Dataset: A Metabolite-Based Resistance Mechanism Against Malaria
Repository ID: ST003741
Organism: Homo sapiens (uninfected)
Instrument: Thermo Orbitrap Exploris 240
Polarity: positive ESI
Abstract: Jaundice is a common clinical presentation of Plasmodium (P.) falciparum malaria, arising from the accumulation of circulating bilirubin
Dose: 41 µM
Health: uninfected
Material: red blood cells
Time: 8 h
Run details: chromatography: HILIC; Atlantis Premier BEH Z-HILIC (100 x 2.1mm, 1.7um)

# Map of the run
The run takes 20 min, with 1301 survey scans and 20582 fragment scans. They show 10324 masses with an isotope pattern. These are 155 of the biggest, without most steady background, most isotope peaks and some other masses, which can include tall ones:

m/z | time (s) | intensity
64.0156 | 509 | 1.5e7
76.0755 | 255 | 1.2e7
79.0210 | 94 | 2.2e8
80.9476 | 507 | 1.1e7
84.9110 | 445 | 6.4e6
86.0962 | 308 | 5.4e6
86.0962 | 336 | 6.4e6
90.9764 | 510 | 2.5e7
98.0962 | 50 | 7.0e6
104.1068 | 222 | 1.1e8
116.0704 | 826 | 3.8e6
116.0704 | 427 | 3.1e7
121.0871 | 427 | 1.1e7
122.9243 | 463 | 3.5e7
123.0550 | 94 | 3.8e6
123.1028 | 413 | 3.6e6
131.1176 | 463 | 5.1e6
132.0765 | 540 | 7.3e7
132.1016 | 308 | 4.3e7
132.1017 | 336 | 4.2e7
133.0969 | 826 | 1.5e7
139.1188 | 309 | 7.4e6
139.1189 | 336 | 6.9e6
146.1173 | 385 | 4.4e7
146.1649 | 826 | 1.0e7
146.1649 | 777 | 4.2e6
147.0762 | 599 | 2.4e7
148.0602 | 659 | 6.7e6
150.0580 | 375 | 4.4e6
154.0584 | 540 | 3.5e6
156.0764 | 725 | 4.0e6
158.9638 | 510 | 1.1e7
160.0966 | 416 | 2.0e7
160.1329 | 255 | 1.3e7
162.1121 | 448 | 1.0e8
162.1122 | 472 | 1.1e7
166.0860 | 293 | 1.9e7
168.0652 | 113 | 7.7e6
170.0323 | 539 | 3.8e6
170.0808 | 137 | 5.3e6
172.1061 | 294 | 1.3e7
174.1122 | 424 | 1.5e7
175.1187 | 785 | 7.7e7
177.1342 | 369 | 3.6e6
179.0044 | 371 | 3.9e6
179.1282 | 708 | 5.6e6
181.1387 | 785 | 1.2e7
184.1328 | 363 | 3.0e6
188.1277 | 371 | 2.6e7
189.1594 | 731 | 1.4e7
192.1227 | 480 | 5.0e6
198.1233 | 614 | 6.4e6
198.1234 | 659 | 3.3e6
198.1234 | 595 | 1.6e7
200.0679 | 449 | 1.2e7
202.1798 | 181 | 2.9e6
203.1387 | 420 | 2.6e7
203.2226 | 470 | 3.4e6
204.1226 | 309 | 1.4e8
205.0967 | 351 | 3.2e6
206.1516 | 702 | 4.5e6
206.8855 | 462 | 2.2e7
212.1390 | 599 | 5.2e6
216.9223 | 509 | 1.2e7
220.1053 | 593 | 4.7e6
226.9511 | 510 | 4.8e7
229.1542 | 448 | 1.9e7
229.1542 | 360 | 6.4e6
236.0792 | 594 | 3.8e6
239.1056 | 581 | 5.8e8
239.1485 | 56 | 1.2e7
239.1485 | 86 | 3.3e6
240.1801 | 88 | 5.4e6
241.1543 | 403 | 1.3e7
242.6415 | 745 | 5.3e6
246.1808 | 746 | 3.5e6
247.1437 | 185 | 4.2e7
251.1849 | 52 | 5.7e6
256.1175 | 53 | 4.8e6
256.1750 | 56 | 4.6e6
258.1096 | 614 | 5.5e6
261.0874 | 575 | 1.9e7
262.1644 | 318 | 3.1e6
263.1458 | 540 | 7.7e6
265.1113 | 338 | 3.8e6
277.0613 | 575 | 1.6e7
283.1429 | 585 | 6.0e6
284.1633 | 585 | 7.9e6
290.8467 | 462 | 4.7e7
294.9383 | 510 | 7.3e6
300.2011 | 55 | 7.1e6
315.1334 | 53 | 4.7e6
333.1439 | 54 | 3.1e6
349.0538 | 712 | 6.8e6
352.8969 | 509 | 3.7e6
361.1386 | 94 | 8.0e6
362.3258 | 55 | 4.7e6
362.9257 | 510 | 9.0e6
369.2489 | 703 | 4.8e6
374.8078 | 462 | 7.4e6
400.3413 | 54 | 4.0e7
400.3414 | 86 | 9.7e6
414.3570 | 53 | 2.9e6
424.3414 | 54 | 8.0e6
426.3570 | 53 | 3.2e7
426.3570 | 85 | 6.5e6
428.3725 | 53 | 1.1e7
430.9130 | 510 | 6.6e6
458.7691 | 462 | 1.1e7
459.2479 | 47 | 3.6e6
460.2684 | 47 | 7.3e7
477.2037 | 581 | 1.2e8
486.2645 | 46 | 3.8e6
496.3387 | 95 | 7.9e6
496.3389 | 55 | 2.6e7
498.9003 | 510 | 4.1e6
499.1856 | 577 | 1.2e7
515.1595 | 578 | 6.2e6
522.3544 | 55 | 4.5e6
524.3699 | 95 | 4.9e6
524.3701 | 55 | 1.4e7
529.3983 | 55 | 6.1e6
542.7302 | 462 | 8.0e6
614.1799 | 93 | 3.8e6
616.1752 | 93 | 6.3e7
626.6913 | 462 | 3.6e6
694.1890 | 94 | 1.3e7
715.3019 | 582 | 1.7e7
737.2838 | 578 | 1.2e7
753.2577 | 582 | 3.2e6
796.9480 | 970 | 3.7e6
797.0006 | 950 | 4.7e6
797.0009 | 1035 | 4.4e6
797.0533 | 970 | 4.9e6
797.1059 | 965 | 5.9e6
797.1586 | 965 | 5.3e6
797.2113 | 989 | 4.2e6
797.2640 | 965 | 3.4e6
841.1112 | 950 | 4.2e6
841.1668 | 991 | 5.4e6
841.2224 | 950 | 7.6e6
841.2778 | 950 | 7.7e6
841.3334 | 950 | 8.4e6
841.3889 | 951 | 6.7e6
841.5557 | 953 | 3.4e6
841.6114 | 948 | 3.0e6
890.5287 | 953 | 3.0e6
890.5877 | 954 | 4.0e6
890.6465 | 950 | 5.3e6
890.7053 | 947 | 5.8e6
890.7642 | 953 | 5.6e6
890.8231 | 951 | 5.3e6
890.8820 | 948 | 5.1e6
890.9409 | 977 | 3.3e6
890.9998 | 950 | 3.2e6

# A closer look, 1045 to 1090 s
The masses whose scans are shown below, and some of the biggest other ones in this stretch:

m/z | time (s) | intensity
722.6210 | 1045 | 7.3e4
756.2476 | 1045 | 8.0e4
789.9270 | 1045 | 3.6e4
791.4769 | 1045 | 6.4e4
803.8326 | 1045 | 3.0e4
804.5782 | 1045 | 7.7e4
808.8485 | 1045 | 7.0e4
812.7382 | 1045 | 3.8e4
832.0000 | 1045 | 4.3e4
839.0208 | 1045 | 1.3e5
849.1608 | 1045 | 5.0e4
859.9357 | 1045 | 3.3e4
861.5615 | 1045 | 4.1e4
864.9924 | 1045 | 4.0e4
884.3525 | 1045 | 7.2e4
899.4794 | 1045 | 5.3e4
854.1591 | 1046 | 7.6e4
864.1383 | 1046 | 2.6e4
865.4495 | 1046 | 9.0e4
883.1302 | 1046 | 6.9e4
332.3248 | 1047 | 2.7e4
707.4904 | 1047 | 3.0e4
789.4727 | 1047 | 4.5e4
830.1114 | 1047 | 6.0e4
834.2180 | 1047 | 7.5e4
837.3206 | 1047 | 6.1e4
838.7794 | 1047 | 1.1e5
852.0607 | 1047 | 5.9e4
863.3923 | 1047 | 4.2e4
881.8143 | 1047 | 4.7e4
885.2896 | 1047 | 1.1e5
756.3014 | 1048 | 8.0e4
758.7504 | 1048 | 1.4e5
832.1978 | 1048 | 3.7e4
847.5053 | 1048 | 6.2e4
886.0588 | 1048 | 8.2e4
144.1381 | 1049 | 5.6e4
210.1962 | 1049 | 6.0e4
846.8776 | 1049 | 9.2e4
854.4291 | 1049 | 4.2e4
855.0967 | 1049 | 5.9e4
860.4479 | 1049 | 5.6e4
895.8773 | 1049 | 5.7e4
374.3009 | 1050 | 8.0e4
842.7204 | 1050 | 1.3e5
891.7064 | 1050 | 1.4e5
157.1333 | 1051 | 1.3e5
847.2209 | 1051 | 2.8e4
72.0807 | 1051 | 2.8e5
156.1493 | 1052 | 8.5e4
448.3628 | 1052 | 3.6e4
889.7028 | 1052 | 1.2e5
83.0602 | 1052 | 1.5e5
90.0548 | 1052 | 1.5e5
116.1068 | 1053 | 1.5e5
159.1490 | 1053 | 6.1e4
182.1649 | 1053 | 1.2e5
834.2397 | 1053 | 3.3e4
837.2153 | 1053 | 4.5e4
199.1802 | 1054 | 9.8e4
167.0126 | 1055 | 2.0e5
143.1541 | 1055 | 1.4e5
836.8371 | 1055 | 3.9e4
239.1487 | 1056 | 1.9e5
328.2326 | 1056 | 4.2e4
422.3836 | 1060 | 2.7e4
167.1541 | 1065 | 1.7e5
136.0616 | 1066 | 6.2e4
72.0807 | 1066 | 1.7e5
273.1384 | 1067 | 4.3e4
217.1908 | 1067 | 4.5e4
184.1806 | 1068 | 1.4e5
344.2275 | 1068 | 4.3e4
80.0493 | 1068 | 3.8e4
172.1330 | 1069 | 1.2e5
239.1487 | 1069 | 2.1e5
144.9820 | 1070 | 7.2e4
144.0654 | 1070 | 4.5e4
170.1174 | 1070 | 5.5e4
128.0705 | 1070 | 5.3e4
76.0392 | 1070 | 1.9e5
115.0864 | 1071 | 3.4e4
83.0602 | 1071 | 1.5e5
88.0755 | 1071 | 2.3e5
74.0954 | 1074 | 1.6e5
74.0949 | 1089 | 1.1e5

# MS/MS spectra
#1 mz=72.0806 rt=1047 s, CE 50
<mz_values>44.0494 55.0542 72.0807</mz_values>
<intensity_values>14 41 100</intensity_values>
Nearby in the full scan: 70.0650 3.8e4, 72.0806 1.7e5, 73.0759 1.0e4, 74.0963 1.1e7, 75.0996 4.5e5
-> Ion C4H10N+, likely [M+H]+ of C4H9N; structure open. (p = 0.88).
Ranked candidates:
- Pyrrolidine, C1CCNC1 as [M+H]+, p=0.22
- 1-aminobutan-2-ol, CCC(O)CN as [M+H-H2O]+, p=0.03
- other, p=0.75
Assigned peaks:
- 44.0494: C2H6N+ (loss of C2H4)
- 55.0542: C4H7+ (loss of NH3)
- 72.0807: precursor

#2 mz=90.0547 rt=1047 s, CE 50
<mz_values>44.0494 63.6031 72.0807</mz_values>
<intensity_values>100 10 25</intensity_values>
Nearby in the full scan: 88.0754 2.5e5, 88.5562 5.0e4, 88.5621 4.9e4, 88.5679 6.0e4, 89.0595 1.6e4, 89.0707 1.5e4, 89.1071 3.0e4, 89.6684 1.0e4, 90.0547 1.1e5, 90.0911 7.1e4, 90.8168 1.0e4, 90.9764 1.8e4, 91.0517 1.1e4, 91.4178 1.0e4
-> Tentatively Alanine, CC(N)C(=O)O (C3H7NO2, [M+H]+). (p = 0.51).
Ranked candidates for C3H7NO2 [M+H]+:
- Alanine, CC(N)C(=O)O, p=0.51
- Sarcosine, CNCC(=O)O, p=0.13
- other, p=0.36
Assigned peaks:
- 44.0494: C2H6N+ (loss of CH2O2)

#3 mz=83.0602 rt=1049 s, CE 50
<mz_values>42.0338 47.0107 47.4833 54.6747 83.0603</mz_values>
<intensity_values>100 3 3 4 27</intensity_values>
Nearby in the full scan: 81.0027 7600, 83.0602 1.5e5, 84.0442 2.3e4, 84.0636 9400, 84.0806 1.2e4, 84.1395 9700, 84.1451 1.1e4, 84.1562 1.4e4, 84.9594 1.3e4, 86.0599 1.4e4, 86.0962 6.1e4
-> Composition C4H7N2+; not identified further. This scan alone may not settle the call. (p = 0.98).
Assigned peaks:
- 42.0338: C2H4N+ (loss of C2H3N)
- 83.0603: precursor

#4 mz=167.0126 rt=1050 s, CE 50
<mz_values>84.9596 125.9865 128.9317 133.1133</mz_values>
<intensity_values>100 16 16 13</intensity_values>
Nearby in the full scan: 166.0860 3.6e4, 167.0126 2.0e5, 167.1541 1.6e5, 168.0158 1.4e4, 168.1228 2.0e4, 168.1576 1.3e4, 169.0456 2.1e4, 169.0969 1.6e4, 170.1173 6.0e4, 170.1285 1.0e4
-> Likely inorganic or metal-containing ion. (p = 0.65)

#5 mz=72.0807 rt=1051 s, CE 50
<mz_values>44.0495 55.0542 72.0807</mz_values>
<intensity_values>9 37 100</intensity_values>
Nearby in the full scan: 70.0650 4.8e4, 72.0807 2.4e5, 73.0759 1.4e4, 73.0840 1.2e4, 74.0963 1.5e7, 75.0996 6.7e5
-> Ion C4H10N+, likely [M+H]+ of C4H9N; structure open. (p = 0.88).
Ranked candidates:
- Pyrrolidine, C1CCNC1 as [M+H]+, p=0.22
- 1-aminobutan-2-ol, CCC(O)CN as [M+H-H2O]+, p=0.03
- other, p=0.75
Assigned peaks:
- 44.0495: C2H6N+ (loss of C2H4)
- 55.0542: C4H7+ (loss of NH3)
- 72.0807: precursor

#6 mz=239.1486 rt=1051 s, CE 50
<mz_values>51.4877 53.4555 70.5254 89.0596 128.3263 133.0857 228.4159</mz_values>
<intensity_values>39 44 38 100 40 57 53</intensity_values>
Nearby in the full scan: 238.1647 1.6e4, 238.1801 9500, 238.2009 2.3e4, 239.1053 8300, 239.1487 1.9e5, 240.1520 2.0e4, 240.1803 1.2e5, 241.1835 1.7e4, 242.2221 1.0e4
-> Composition C10H23O6+; not identified further. This scan alone may not settle the call. Some main peaks are unassigned, so the spectrum may be mixed.

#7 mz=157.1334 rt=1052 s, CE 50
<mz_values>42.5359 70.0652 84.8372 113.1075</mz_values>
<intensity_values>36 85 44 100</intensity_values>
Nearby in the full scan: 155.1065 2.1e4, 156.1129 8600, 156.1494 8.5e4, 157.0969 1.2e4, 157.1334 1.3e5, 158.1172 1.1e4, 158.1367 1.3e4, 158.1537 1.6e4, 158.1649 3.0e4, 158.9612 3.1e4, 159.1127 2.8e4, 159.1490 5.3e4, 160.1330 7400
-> Ion C8H17N2O+, likely [M+H]+ of C8H16N2O; structure open. (p = 0.88).
Assigned peaks:
- 70.0652: C4H8N+ (loss of C4H9NO)
- 113.1075: C6H13N2+ (loss of C2H4O)

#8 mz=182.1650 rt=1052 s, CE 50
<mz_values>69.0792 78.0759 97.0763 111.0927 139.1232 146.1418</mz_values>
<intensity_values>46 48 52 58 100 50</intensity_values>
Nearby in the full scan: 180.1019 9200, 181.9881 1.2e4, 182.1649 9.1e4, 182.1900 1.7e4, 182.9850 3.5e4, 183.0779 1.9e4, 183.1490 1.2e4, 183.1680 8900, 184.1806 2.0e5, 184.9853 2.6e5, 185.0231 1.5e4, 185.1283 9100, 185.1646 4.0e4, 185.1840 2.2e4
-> Composition C10H20N3+; not identified further. This scan alone may not settle the call.

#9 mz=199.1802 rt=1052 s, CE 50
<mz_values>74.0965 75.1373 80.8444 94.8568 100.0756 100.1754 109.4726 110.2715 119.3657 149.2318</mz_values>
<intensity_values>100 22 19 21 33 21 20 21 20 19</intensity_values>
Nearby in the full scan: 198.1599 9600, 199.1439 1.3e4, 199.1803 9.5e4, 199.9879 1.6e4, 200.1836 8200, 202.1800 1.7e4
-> Ion C11H23N2O+, likely [M+H]+ of C11H22N2O; structure open. Some main peaks are unassigned, so the spectrum may be mixed.

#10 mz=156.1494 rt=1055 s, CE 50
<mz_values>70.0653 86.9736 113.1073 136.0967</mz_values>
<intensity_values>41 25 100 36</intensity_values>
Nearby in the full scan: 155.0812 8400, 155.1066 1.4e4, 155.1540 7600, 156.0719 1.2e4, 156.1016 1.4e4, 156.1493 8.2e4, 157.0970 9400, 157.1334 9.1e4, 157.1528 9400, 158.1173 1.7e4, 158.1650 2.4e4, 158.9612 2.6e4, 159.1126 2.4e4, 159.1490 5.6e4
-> Ion C8H18N3+, likely [M+H]+ of C8H17N3; structure open. (p = 0.92).
Ranked candidates for C8H17N3 [M+H]+:
- 1-[2-(aziridin-1-yl)ethyl]piperazine, C1CN(CCN2CC2)CCN1, p=0.37
- other, p=0.63
Assigned peaks:
- 70.0653: C4H8N+ (loss of C4H10N2)
- 113.1073: C6H13N2+ (loss of C2H5N)

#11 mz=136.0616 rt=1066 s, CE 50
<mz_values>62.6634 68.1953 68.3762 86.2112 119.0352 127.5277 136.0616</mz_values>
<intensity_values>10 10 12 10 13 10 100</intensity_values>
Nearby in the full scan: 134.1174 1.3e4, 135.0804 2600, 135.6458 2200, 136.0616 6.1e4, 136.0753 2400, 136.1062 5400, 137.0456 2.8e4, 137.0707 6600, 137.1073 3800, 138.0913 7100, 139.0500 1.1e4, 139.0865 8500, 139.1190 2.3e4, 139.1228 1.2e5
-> Composition C5H6N5+; not identified further. This scan alone may not settle the call.

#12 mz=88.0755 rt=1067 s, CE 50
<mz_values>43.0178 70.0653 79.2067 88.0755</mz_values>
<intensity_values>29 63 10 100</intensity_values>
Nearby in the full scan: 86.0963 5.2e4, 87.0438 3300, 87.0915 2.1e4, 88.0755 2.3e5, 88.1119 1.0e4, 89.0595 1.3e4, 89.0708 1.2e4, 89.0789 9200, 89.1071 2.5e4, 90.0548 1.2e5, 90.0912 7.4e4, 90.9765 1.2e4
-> Ion C4H10NO+, likely [M+H]+ of C4H9NO; structure open. (p = 0.88).
Ranked candidates for C4H9NO [M+H]+:
- Dimethylacetamide, CC(=O)N(C)C, p=0.12
- 3-aminobutan-2-one, CC(=O)C(C)N, p=0.07
- pyrrolidin-3-ol, OC1CCNC1, p=0.04
- 2-(1-Aziridinyl)ethanol, OCCN1CC1, p=0.03
- other, p=0.74
Assigned peaks:
- 43.0178: C2H3O+ (loss of C2H7N)
- 70.0653: C4H8N+ (loss of H2O)
- 88.0755: precursor

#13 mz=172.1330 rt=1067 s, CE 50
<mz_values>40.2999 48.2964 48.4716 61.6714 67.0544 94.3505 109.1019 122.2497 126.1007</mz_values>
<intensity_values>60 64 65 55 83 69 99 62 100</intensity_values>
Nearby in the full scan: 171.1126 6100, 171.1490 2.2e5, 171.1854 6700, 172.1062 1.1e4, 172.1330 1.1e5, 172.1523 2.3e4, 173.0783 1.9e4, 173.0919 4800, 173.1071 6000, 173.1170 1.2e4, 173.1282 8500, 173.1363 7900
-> Composition C9H18NO2+; not identified further. This scan alone may not settle the call. Some main peaks are unassigned, so the spectrum may be mixed.

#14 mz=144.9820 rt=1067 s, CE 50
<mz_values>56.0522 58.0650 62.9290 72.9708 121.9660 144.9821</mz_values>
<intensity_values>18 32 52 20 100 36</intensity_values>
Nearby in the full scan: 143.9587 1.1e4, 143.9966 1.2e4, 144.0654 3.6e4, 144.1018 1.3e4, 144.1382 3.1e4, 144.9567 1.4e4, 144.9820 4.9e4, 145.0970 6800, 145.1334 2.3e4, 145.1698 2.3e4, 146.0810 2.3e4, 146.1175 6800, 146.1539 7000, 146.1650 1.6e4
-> Likely inorganic or metal-containing ion. (p = 0.65) The spectrum may be mixed.

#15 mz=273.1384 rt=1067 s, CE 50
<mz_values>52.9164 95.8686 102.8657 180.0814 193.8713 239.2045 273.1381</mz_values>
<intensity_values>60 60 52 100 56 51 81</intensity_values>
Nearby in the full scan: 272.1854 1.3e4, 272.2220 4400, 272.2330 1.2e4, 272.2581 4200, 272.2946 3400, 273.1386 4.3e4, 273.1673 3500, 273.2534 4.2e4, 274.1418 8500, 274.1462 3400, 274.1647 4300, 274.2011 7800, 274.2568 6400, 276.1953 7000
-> Composition C19H17N2+; not identified further. This scan alone may not settle the call. Some main peaks are unassigned, so the spectrum may be mixed. The spectrum may be mixed.

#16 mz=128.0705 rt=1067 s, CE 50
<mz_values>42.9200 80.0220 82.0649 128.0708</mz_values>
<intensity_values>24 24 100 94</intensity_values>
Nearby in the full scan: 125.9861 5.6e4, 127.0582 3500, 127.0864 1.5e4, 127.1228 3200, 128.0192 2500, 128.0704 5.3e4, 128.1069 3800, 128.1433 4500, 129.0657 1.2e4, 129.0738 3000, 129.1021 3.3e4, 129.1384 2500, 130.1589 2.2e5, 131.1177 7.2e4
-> Composition C6H10NO2+; not identified further. (p = 0.97). Likely class: Carboxylic acids and derivatives.
Ranked candidates for C6H9NO2 [M+H]+:
- 2,3,4,5-tetrahydropyridine-2-carboxylic acid, O=C(O)C1CCCC=N1, p=0.10
- 4-Methylene-proline, C=C1CNC(C(=O)O)C1, p=0.03
- other, p=0.87
Assigned peaks:
- 82.0649: C5H8N+ (loss of CH2O2)
- 128.0708: precursor

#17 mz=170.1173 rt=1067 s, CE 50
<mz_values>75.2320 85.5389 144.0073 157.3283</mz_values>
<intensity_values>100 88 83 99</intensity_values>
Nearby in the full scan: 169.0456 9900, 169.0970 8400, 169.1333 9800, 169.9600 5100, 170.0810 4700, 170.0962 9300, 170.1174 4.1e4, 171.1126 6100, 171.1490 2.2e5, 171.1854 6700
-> Tentative composition C9H16NO2+. This scan alone may not settle the call. Some main peaks are unassigned, so the spectrum may be mixed.

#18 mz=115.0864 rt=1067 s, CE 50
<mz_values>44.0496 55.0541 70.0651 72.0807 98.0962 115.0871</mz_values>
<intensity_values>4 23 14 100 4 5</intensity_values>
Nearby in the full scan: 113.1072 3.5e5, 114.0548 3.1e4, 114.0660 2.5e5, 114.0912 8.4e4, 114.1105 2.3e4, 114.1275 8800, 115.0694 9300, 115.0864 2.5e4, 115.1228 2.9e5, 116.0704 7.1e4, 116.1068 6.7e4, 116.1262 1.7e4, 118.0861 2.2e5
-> Ion C5H11N2O+, likely [M+H]+ of C5H10N2O; structure open. (p = 0.90) The spectrum may be mixed.
Assigned peaks:
- 44.0496: C2H6N+ (loss of C3H5NO)
- 55.0541: C4H7+ (loss of CH4N2O)
- 70.0651: C4H8N+ (loss of CH3NO)
- 72.0807: C4H10N+ (loss of HNCO)
- 115.0871: precursor

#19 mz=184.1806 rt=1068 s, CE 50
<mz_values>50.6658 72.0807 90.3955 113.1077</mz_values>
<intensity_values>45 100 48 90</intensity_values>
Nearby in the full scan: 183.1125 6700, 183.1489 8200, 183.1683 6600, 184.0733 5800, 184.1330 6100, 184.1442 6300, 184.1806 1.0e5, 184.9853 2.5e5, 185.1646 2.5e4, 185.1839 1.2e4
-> Composition C10H22N3+; not identified further. (p = 1.00).
Assigned peaks:
- 72.0807: C4H10N+
- 113.1077: C6H13N2+ (loss of C4H9N)

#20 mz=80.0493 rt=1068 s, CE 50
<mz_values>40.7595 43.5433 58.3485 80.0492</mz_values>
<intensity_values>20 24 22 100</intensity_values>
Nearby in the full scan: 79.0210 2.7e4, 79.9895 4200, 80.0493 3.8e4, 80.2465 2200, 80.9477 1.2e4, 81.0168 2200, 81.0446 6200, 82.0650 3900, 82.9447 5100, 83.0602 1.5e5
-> Composition C5H6N+; not identified further. May be an in-source fragment.

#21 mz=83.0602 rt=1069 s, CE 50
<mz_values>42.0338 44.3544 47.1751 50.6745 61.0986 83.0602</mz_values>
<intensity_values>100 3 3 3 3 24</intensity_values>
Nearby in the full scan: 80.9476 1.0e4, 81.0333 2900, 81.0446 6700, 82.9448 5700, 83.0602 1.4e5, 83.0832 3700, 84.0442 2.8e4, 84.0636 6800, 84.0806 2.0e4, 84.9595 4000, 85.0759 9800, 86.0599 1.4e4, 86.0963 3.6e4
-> Composition C4H7N2+; not identified further. This scan alone may not settle the call. (p = 0.98).
Assigned peaks:
- 42.0338: C2H4N+ (loss of C2H3N)
- 83.0602: precursor

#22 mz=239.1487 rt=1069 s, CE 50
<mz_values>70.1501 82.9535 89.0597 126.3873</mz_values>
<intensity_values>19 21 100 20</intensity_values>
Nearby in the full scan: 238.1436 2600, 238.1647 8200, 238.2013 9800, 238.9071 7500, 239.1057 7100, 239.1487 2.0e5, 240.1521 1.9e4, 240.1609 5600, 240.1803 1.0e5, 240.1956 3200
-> Composition C10H23O6+; not identified further. This scan alone may not settle the call. (p = 0.93).
Ranked candidates for C10H22O6 [M+H]+:
- pentaethylene glycol, OCCOCCOCCOCCOCCO, p=0.42
- other, p=0.58
Assigned peaks:
- 89.0597: C4H9O2+

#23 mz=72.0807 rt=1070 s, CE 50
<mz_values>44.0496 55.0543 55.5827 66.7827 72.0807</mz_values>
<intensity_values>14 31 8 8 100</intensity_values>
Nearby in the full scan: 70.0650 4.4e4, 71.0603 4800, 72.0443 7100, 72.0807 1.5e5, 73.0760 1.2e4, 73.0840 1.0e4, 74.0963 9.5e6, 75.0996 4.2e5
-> Ion C4H10N+, likely [M+H]+ of C4H9N; structure open. (p = 0.88).
Ranked candidates:
- Pyrrolidine, C1CCNC1 as [M+H]+, p=0.22
- 1-aminobutan-2-ol, CCC(O)CN as [M+H-H2O]+, p=0.03
- other, p=0.75
Assigned peaks:
- 44.0496: C2H6N+ (loss of C2H4)
- 55.0543: C4H7+ (loss of NH3)
- 72.0807: precursor

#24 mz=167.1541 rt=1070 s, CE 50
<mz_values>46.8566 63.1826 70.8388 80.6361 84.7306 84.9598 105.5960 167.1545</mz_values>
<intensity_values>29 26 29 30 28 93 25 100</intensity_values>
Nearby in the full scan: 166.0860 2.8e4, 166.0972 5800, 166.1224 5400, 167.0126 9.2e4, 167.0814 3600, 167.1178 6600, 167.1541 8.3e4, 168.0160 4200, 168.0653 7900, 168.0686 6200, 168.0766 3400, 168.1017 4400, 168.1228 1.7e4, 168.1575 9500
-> Tentative composition C10H19N2+. This scan alone may not settle the call. Some main peaks are unassigned, so the spectrum may be mixed. The spectrum may be mixed.

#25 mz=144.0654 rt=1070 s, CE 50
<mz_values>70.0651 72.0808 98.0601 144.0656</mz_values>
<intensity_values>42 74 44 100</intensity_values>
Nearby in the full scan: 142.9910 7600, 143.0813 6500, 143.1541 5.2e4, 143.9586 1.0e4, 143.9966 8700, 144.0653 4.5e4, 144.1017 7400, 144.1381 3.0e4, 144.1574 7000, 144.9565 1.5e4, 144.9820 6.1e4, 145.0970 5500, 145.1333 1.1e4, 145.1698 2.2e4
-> Ion C6H10NO3+, likely [M+H]+ of C6H9NO3; structure open. (p = 0.87) The spectrum may be mixed.
Ranked candidates for C6H9NO3 [M+H]+:
- Trimethadione, CN1C(=O)OC(C)(C)C1=O, p=0.35
- 5,6-dimethylmorpholine-2,3-dione, CC1NC(=O)C(=O)OC1C, p=0.07
- 3-methyl-2-oxo-1,3-oxazinane-5-carbaldehyde, CN1CC(C=O)COC1=O, p=0.03
- other, p=0.55
Assigned peaks:
- 70.0651: C4H8N+ (loss of C2H2O3)
- 72.0808: C4H10N+ (loss of C2O3)
- 98.0601: C5H8NO+ (loss of CH2O2)
- 144.0656: precursor

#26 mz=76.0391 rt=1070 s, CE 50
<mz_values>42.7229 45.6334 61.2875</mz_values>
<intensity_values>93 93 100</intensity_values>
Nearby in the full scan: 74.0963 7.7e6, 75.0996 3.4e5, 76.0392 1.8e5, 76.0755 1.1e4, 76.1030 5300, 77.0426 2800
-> Tentative composition C2H6NO2+. This scan alone may not settle the call. Some main peaks are unassigned, so the spectrum may be mixed.

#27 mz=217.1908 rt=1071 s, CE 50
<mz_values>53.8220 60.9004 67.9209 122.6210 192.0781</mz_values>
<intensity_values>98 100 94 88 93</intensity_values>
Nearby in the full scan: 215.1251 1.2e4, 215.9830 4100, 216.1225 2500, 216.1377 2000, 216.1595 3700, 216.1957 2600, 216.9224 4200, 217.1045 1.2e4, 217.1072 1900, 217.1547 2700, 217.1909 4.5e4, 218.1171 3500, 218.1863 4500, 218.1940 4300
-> Tentative composition C11H25N2O2+. This ion alone may not settle the call. Some main peaks are unassigned, so the spectrum may be mixed.

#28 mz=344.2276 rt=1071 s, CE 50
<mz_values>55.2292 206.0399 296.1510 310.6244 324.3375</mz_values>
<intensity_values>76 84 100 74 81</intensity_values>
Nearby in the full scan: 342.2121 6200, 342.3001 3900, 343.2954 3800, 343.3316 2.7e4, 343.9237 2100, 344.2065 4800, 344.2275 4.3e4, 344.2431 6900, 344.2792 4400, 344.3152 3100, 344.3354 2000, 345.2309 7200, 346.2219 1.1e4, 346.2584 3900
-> Tentative composition C14H34NO8+. This scan alone may not settle the call. Some main peaks are unassigned, so the spectrum may be mixed.

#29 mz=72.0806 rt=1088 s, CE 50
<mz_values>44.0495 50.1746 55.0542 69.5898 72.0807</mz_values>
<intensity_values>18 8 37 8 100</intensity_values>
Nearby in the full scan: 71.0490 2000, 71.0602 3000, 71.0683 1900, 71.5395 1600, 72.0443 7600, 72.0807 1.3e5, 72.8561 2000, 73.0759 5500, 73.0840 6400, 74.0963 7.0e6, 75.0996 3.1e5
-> Ion C4H10N+, likely [M+H]+ of C4H9N; structure open. (p = 0.88).
Ranked candidates for C4H9N [M+H]+:
- Pyrrolidine, C1CCNC1, p=0.18
- butan-1-imine, CCCC=N, p=0.03
- other, p=0.79
Assigned peaks:
- 44.0495: C2H6N+ (loss of C2H4)
- 55.0542: C4H7+ (loss of NH3)
- 72.0807: precursor

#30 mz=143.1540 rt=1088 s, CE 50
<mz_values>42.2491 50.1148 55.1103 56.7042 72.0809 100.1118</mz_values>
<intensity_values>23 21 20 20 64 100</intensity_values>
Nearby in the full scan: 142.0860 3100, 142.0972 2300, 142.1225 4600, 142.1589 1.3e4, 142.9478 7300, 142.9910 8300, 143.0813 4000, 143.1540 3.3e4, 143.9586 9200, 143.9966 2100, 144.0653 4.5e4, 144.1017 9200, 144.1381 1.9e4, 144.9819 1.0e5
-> Composition C8H19N2+; not identified further. (p = 1.00).
Assigned peaks:
- 72.0809: C4H10N+ (loss of C4H9N)
- 100.1118: C6H14N+ (loss of C2H5N)

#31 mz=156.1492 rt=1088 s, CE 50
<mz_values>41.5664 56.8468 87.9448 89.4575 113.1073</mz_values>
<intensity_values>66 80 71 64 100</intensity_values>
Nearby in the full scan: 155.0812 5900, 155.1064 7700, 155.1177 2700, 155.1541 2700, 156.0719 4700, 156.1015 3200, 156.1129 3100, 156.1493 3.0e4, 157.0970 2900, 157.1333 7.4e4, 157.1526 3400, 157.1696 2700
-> Composition C8H18N3+; not identified further. This scan alone may not settle the call. Some main peaks are unassigned, so the spectrum may be mixed.

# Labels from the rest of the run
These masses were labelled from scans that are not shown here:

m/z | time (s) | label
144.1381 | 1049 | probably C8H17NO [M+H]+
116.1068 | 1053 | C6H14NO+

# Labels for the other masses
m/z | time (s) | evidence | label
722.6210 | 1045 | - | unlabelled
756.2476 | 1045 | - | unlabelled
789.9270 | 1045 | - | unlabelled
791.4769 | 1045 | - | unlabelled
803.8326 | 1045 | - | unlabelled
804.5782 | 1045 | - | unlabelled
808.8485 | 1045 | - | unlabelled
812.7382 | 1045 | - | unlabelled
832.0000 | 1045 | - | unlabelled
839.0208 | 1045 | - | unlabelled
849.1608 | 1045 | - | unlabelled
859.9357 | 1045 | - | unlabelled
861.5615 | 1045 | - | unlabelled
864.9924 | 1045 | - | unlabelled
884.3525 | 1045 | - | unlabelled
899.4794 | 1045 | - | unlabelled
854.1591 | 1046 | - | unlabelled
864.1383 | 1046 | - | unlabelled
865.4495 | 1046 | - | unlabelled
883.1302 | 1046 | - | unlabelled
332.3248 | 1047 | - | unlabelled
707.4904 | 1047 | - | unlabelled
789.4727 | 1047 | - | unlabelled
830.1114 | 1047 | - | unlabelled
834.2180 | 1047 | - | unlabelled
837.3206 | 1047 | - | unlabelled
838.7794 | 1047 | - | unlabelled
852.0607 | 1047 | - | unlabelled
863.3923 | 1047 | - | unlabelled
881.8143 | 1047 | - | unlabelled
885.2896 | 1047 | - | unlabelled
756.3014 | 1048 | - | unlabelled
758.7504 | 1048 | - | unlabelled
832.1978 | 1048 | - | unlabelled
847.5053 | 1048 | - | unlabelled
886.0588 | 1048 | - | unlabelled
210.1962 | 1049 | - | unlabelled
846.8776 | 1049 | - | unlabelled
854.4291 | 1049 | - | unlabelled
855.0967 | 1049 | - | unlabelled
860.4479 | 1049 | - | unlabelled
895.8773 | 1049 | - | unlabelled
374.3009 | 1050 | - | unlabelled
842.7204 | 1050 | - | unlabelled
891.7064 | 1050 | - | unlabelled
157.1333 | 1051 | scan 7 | probably C8H16N2O [M+H]+
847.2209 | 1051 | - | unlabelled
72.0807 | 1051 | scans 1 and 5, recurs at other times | probably C4H9N [M+H]+ (perhaps background, or a peak's tail)
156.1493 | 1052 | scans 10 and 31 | probably C8H17N3 [M+H]+
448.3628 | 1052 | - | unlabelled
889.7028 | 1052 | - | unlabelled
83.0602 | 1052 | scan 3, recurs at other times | probably C4H7N2+ (perhaps background, or a peak's tail)
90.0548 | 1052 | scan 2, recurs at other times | tentatively Alanine, C3H7NO2 [M+H]+ (perhaps background, or a peak's tail)
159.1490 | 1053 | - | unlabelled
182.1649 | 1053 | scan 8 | probably C10H20N3+
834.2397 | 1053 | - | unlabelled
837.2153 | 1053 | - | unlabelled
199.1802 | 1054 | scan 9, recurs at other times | probably C11H22N2O [M+H]+ (the spectrum may be mixed) (perhaps background, or a peak's tail)
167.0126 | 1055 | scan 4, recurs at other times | probably an inorganic or metal-containing ion (perhaps background, or a peak's tail)
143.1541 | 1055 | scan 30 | C8H19N2+
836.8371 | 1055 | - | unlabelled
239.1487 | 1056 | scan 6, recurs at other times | probably C10H23O6+ (the spectrum may be mixed) (perhaps background, or a peak's tail)
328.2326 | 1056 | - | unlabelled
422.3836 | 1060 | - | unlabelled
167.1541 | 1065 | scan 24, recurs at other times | tentatively C10H19N2+ (the spectrum may be mixed) (perhaps background, or a peak's tail)
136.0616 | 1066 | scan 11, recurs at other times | probably C5H6N5+ (perhaps background, or a peak's tail)
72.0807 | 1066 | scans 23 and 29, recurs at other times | probably C4H9N [M+H]+ (perhaps background, or a peak's tail)
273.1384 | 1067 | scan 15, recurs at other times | probably C19H17N2+ (the spectrum may be mixed) (perhaps background, or a peak's tail)
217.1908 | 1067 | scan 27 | tentatively C11H25N2O2+ (the spectrum may be mixed)
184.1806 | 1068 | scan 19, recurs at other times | C10H22N3+ (perhaps background, or a peak's tail)
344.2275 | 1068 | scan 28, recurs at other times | tentatively C14H34NO8+ (the spectrum may be mixed) (perhaps background, or a peak's tail)
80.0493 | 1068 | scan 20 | probably C5H6N+
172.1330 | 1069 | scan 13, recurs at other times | probably C9H18NO2+ (the spectrum may be mixed) (perhaps background, or a peak's tail)
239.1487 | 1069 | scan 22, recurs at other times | probably C10H23O6+ (perhaps background, or a peak's tail)
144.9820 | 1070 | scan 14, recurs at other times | probably an inorganic or metal-containing ion (perhaps background, or a peak's tail)
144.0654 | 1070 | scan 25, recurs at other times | probably C6H9NO3 [M+H]+ (the spectrum may be mixed) (perhaps background, or a peak's tail)
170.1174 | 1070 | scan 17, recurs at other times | tentatively C9H16NO2+ (the spectrum may be mixed) (perhaps background, or a peak's tail)
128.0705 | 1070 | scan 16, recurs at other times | C6H10NO2+ (perhaps background, or a peak's tail)
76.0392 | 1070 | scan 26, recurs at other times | tentatively C2H6NO2+ (the spectrum may be mixed) (perhaps background, or a peak's tail)
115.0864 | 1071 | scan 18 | probably C5H10N2O [M+H]+ (the spectrum may be mixed)
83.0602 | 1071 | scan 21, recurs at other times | probably C4H7N2+ (perhaps background, or a peak's tail)
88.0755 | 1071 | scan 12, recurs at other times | probably C4H9NO [M+H]+ (perhaps background, or a peak's tail)
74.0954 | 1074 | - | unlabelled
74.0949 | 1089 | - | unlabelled